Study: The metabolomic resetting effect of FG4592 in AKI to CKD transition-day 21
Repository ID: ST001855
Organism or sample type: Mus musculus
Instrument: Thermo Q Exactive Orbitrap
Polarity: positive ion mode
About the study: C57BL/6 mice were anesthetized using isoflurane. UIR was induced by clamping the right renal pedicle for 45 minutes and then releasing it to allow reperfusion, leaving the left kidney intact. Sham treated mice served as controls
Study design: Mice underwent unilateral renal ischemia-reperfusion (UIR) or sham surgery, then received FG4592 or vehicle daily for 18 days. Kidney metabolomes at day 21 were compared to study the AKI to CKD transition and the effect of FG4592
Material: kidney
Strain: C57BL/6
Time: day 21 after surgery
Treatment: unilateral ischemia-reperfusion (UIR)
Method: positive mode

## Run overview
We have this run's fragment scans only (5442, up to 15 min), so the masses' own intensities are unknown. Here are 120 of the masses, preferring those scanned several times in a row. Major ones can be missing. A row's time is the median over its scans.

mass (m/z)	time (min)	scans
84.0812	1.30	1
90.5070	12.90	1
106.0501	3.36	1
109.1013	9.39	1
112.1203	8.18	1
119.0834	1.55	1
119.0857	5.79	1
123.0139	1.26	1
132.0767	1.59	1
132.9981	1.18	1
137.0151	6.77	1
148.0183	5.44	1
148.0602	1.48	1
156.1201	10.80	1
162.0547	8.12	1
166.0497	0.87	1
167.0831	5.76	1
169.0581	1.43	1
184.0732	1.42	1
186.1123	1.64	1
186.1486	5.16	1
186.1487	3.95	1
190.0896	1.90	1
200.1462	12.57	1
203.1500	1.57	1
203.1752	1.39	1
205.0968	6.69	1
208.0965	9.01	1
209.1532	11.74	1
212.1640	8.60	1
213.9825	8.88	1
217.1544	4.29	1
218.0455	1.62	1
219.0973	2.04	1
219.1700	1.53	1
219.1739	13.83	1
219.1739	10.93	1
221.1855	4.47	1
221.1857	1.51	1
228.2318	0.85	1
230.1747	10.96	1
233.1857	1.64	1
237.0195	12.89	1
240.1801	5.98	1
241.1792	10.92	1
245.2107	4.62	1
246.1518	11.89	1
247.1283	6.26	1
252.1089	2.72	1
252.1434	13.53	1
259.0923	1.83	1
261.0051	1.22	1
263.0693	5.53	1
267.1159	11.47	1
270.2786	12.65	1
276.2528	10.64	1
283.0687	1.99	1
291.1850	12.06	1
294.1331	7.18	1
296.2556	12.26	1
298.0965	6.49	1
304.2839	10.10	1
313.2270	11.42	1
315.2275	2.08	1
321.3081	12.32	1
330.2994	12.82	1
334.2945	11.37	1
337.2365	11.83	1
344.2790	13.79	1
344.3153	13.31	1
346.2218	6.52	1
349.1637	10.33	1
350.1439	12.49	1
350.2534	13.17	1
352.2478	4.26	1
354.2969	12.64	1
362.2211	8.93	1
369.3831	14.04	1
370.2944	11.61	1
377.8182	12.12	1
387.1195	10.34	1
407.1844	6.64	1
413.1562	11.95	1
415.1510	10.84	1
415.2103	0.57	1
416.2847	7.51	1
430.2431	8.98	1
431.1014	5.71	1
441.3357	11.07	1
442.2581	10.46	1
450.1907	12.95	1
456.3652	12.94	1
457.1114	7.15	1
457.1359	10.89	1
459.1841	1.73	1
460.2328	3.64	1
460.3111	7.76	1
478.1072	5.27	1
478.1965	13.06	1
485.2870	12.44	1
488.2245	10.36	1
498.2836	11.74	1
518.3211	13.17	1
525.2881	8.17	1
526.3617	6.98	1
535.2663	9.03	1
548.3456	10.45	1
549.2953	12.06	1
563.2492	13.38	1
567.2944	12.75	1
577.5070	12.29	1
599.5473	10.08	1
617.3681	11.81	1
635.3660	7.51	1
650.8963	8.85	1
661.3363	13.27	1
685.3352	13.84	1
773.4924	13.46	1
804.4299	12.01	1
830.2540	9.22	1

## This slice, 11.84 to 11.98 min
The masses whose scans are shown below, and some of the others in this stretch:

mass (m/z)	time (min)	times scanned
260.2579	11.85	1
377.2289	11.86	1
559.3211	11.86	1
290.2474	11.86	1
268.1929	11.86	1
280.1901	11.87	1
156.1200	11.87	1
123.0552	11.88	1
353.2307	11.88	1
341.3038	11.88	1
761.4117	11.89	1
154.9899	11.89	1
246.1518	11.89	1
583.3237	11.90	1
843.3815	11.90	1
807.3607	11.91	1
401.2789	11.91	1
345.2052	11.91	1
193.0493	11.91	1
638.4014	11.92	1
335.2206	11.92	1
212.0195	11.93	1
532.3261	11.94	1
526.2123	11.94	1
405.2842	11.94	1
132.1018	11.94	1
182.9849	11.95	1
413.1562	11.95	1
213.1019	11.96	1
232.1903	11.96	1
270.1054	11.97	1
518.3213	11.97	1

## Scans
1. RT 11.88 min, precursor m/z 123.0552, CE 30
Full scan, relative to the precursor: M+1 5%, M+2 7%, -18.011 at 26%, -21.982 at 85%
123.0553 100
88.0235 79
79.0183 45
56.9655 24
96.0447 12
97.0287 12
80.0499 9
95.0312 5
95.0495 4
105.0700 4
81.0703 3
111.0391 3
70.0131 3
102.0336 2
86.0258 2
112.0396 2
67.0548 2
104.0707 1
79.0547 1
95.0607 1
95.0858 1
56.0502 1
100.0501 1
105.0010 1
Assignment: C6H7N2O+; most likely C6H6N2O as [M+H]+. No structure assigned.

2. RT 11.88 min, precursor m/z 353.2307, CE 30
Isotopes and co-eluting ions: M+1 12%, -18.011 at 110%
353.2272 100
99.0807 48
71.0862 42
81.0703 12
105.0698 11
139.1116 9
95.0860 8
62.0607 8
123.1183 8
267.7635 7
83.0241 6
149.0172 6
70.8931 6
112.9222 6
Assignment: Small ions: 139.1116 C9H15O+, 105.0698 C8H9+, 99.0807 C6H11O+, 95.0860 C7H11+, 83.0241 C3H3N2O+, 81.0703 C6H9+, 71.0862 C5H11+, 62.0607 C2H8NO+. No formula scored well. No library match.

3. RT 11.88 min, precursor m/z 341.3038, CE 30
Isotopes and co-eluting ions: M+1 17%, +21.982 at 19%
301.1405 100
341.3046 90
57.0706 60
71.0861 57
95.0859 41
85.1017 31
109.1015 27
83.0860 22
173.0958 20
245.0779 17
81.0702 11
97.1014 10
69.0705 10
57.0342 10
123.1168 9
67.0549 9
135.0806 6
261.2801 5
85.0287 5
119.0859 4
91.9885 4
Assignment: Best ion formula, uncertain: C21H41O3+. May be an in-source fragment.
Peaks:
- m/z 341.3046 C21H41O3+ (precursor)
- m/z 135.0806 C9H11O+
- m/z 123.1168 C9H15+
- m/z 119.0859 C9H11+
- m/z 109.1015 C8H13+
- m/z 97.1014 C7H13+
- m/z 95.0859 C7H11+
- m/z 85.1017 C6H13+
- m/z 85.0287 C4H5O2+
- m/z 83.0860 C6H11+
- m/z 81.0702 C6H9+
- m/z 71.0861 C5H11+
- m/z 69.0705 C5H9+
- m/z 67.0549 C5H7+
- m/z 57.0706 C4H9+
- m/z 57.0342 C3H5O+

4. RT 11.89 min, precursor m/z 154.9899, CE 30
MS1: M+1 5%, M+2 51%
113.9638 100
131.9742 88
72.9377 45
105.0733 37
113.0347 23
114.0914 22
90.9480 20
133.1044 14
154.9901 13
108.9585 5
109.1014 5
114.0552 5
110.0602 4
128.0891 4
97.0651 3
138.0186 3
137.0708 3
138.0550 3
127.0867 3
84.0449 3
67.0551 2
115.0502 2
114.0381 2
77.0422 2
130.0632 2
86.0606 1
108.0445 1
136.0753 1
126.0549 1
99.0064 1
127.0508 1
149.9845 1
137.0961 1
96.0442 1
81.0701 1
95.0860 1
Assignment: Reads as inorganic or metal-containing ion.

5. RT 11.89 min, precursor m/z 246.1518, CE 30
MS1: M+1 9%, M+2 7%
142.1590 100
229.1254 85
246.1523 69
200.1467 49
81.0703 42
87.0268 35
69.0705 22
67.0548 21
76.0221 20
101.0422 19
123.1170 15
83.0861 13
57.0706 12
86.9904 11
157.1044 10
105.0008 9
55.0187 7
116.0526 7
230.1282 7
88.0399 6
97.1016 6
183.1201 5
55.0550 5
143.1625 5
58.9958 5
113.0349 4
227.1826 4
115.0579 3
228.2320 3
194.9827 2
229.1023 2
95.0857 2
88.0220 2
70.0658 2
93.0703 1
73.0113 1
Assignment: [M+H]+ of C12H23NO2S, probably 2-octyl-1,3-thiazolidine-4-carboxylic acid, CCCCCCCCC1NC(C(=O)O)CS1. Class: Carboxylic acids and derivatives.
Possible structures for C12H23NO2S [M+H]+ (probability):
- 0.70 2-octyl-1,3-thiazolidine-4-carboxylic acid, CCCCCCCCC1NC(C(=O)O)CS1
- 0.30 not listed
Peaks:
- m/z 246.1523 C12H24NO2S+ (precursor)
- m/z 229.1254 C12H21O2S+ loss of NH3
- m/z 200.1467 C11H22NS+ loss of CH2O2
- m/z 183.1201 C11H19S+ loss of CH5NO2
- m/z 157.1044 C9H17S+ loss of C3H7NO2
- m/z 142.1590 C9H20N+ loss of C3H4O2S
- m/z 123.1170 C9H15+ loss of C3H9NO2S
- m/z 116.0526 C5H10NS+ loss of C7H14O2
- m/z 105.0008 C3H5O2S+ loss of C9H19N
- m/z 101.0422 C5H9S+ loss of C7H15NO2
- m/z 97.1016 C7H13+ loss of C5H11NO2S
- m/z 88.0399 C3H6NO2+ loss of C9H18S
- m/z 87.0268 C4H7S+ loss of C8H17NO2
- m/z 86.9904 C3H3OS+ loss of C9H21NO
- m/z 83.0861 C6H11+ loss of C6H13NO2S
- m/z 81.0703 C6H9+ loss of C6H15NO2S
- m/z 76.0221 C2H6NS+ loss of C10H18O2
- m/z 69.0705 C5H9+ loss of C7H15NO2S
- m/z 67.0548 C5H7+ loss of C7H17NO2S
- m/z 58.9958 C2H3S+ loss of C10H21NO2
- m/z 57.0706 C4H9+ loss of C8H15NO2S
- m/z 55.0550 C4H7+ loss of C8H17NO2S
- m/z 55.0187 C3H3O+ loss of C9H21NOS

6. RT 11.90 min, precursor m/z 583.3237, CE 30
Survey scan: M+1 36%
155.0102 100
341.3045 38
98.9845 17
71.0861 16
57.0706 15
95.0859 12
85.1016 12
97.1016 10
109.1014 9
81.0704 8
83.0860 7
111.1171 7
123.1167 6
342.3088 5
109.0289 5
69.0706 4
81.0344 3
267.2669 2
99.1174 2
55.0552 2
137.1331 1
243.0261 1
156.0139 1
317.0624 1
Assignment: Probably LPI 18:0, C27H53O12P, as [M+H-H2O]+.
Peaks:
- m/z 155.0102 C3H8O5P+
- m/z 123.1167 C9H15+
- m/z 111.1171 C8H15+
- m/z 109.1014 C8H13+
- m/z 109.0289 C6H5O2+
- m/z 98.9845 H4O4P+
- m/z 97.1016 C7H13+
- m/z 95.0859 C7H11+
- m/z 85.1016 C6H13+
- m/z 83.0860 C6H11+
- m/z 81.0704 C6H9+
- m/z 71.0861 C5H11+
- m/z 57.0706 C4H9+

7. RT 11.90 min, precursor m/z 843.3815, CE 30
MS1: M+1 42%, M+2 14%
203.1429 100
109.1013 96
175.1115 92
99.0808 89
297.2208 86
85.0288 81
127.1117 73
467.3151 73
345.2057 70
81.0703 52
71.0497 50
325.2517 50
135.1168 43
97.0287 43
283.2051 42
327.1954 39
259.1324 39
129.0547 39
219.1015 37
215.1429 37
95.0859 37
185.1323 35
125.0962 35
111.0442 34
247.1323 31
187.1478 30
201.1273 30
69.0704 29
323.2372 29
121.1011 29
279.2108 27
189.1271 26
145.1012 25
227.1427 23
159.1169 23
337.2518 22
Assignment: Small ions: 159.1169 C12H15+, 145.1012 C11H13+, 135.1168 C10H15+, 129.0547 C6H9O3+, 127.1117 C8H15O+, 125.0962 C8H13O+, 121.1011 C9H13+, 111.0442 C6H7O2+, 109.1013 C8H13+, 99.0808 C6H11O+, 97.0287 C5H5O2+, 95.0859 C7H11+, 85.0288 C4H5O2+, 81.0703 C6H9+, 71.0497 C4H7O+, 69.0704 C5H9+. No formula scored well. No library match.

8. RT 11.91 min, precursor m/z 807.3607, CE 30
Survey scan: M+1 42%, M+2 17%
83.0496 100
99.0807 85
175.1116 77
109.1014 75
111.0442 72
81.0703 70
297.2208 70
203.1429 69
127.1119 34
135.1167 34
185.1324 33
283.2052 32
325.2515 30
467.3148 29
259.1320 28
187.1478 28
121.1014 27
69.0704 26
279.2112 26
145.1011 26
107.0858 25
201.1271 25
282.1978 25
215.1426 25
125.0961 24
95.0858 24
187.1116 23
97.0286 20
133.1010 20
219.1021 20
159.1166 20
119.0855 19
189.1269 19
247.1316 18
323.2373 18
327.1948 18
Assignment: Small ions: 145.1011 C11H13+, 135.1167 C10H15+, 133.1010 C10H13+, 127.1119 C8H15O+, 125.0961 C8H13O+, 121.1014 C9H13+, 119.0855 C9H11+, 111.0442 C6H7O2+, 109.1014 C8H13+, 107.0858 C8H11+, 99.0807 C6H11O+, 97.0286 C5H5O2+, 95.0858 C7H11+, 83.0496 C5H7O+, 81.0703 C6H9+, 69.0704 C5H9+. No formula scored well. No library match.

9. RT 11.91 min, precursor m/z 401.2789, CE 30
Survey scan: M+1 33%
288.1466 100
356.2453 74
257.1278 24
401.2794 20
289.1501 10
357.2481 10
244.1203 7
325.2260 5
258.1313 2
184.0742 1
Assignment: Best ion formula, uncertain: C24H37N2O3+.
Peaks:
- m/z 401.2794 C24H37N2O3+ (precursor)
- m/z 288.1466 C16H20N2O3+•

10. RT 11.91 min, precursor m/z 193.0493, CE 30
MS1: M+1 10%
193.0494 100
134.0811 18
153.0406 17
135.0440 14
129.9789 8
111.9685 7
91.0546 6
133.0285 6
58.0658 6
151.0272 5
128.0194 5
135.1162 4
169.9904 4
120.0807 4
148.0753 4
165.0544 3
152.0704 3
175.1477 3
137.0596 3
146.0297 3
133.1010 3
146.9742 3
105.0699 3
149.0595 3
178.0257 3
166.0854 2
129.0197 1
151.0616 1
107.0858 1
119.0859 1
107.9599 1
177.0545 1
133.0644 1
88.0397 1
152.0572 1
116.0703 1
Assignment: Mass differences fit CO to 165.0544, CO2 to 149.0595, C2H4O2 to 133.0285. Small ions: 116.0703 C5H10NO2+, 105.0699 C8H9+, 91.0546 C7H7+, 88.0397 C3H6NO2+. Often a marker: 91.0546 (benzyl or tropylium); isomers are possible. No formula scored well. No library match.

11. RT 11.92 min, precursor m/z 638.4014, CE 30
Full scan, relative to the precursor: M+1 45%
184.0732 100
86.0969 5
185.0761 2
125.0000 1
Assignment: Tentatively the lipid PC 23:1;O2 (C31H60NO10P, [M+H]+).
Peaks:
- m/z 184.0732 C5H15NO4P+
- m/z 86.0969 C5H12N+

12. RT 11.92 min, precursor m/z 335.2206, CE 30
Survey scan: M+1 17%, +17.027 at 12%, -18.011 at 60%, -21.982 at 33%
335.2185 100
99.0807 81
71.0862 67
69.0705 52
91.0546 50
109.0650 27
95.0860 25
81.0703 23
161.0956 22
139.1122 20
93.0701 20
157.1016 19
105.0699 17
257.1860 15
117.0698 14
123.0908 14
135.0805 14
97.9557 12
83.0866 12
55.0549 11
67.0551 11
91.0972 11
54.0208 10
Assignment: Small ions: 157.1016 C12H13+, 139.1122 C9H15O+, 135.0805 C9H11O+, 117.0698 C9H9+, 109.0650 C7H9O+, 105.0699 C8H9+, 99.0807 C6H11O+, 95.0860 C7H11+, 93.0701 C7H9+, 91.0546 C7H7+, 81.0703 C6H9+, 71.0862 C5H11+, 69.0705 C5H9+. Often a marker: 91.0546 (benzyl or tropylium); isomers are possible. No formula scored well. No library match.

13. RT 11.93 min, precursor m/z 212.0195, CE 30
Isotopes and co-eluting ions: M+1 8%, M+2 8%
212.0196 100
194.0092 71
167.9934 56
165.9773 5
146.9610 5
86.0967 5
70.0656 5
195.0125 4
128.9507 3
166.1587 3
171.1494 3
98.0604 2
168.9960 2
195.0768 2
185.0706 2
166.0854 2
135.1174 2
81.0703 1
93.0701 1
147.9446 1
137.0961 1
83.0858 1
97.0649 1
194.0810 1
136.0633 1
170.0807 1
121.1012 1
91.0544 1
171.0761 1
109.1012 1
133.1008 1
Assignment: Tentatively 2-(1,3-benzothiazol-2-ylsulfanyl)ethanol, OCCSc1nc2ccccc2s1 (C9H9NOS2, [M+H]+).
Possible structures for C9H9NOS2 [M+H]+ (probability):
- 0.53 2-(1,3-benzothiazol-2-ylsulfanyl)ethanol, OCCSc1nc2ccccc2s1
- 0.47 not listed
Peaks:
- m/z 212.0196 C9H10NOS2+ (precursor)
- m/z 194.0092 C9H8NS2+ loss of H2O
- m/z 167.9934 C7H6NS2+ loss of C2H4O
- m/z 165.9773 C7H4NS2+ loss of C2H6O

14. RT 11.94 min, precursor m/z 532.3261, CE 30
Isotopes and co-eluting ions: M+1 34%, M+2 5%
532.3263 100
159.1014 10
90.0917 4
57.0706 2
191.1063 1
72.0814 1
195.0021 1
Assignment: Small ions: 90.0917 C4H12NO+, 72.0814 C4H10N+. No formula scored well. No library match.

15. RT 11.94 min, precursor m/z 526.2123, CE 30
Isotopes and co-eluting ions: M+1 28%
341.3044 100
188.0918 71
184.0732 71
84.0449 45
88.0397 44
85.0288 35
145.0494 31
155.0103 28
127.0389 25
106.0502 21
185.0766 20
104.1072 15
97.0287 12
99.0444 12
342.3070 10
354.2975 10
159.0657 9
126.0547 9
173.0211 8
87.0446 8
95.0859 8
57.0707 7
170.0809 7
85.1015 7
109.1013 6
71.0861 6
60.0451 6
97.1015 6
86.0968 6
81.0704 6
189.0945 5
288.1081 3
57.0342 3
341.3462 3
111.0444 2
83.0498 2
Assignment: Small ions: 159.0657 C7H11O4+, 127.0389 C6H7O3+, 126.0547 C6H8NO2+, 109.1013 C8H13+, 106.0502 C3H8NO3+, 104.1072 C5H14NO+, 99.0444 C5H7O2+, 97.1015 C7H13+, 97.0287 C5H5O2+, 95.0859 C7H11+, 88.0397 C3H6NO2+, 87.0446 C4H7O2+, 86.0968 C5H12N+, 85.1015 C6H13+, 85.0288 C4H5O2+, 84.0449 C4H6NO+, 81.0704 C6H9+, 71.0861 C5H11+. Often a marker: 84.0449 (glutamate or glutamine fragment); isomers are possible. No formula scored well. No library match.

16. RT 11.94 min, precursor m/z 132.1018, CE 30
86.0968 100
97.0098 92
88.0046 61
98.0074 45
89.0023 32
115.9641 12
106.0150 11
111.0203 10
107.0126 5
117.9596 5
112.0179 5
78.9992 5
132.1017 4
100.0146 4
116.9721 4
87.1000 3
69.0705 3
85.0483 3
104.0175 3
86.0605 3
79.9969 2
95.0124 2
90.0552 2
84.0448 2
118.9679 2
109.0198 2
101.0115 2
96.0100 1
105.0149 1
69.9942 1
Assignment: [M+H]+ of C6H13NO2; a weak lead is Leucine, CC(C)CC(N)C(=O)O or something close to it. Some main peaks are unassigned, so the spectrum may be mixed. The spectrum may be mixed.

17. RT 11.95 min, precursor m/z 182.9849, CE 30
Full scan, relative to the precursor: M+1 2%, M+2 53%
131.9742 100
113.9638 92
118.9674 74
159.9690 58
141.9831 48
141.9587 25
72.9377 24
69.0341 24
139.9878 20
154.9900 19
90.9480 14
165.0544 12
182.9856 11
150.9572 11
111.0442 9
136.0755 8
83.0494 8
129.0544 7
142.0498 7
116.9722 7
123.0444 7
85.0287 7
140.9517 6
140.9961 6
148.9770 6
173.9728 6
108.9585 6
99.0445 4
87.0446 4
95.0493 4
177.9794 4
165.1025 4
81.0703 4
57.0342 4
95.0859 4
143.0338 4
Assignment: Reads as inorganic or metal-containing ion.

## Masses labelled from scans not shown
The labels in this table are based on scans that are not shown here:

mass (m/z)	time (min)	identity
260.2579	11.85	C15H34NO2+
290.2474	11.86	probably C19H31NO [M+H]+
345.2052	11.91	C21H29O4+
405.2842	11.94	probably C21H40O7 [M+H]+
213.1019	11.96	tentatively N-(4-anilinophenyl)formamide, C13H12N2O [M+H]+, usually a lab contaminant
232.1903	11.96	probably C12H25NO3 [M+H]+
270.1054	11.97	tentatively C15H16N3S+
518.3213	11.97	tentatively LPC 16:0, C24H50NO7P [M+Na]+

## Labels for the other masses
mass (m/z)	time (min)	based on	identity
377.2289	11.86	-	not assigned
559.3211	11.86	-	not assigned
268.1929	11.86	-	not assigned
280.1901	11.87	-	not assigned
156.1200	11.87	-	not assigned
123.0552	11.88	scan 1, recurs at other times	probably C6H6N2O [M+H]+ (perhaps background, or a peak's tail)
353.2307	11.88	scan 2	not assigned
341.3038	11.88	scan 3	tentatively C21H41O3+
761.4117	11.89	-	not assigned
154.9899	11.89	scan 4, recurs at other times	probably an inorganic or metal-containing ion (perhaps background, or a peak's tail)
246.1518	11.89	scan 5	likely 2-octyl-1,3-thiazolidine-4-carboxylic acid, C12H23NO2S [M+H]+
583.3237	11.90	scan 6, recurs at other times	likely LPI 18:0, C27H53O12P [M+H-H2O]+ (perhaps background, or a peak's tail)
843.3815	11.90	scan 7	not assigned
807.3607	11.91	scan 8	not assigned
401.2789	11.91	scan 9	tentatively C24H37N2O3+
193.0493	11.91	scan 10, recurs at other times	not assigned (perhaps background, or a peak's tail)
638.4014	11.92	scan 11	tentatively PC 23:1;O2, C31H60NO10P [M+H]+
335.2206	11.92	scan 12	not assigned
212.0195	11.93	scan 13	tentatively 2-(1,3-benzothiazol-2-ylsulfanyl)ethanol, C9H9NOS2 [M+H]+, usually a lab contaminant
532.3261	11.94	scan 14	not assigned
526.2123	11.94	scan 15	not assigned
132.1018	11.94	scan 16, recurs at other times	tentatively Leucine or an isomer, C6H13NO2 [M+H]+ (the spectrum may be mixed) (perhaps background, or a peak's tail)
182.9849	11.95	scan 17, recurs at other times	probably an inorganic or metal-containing ion (perhaps background, or a peak's tail)
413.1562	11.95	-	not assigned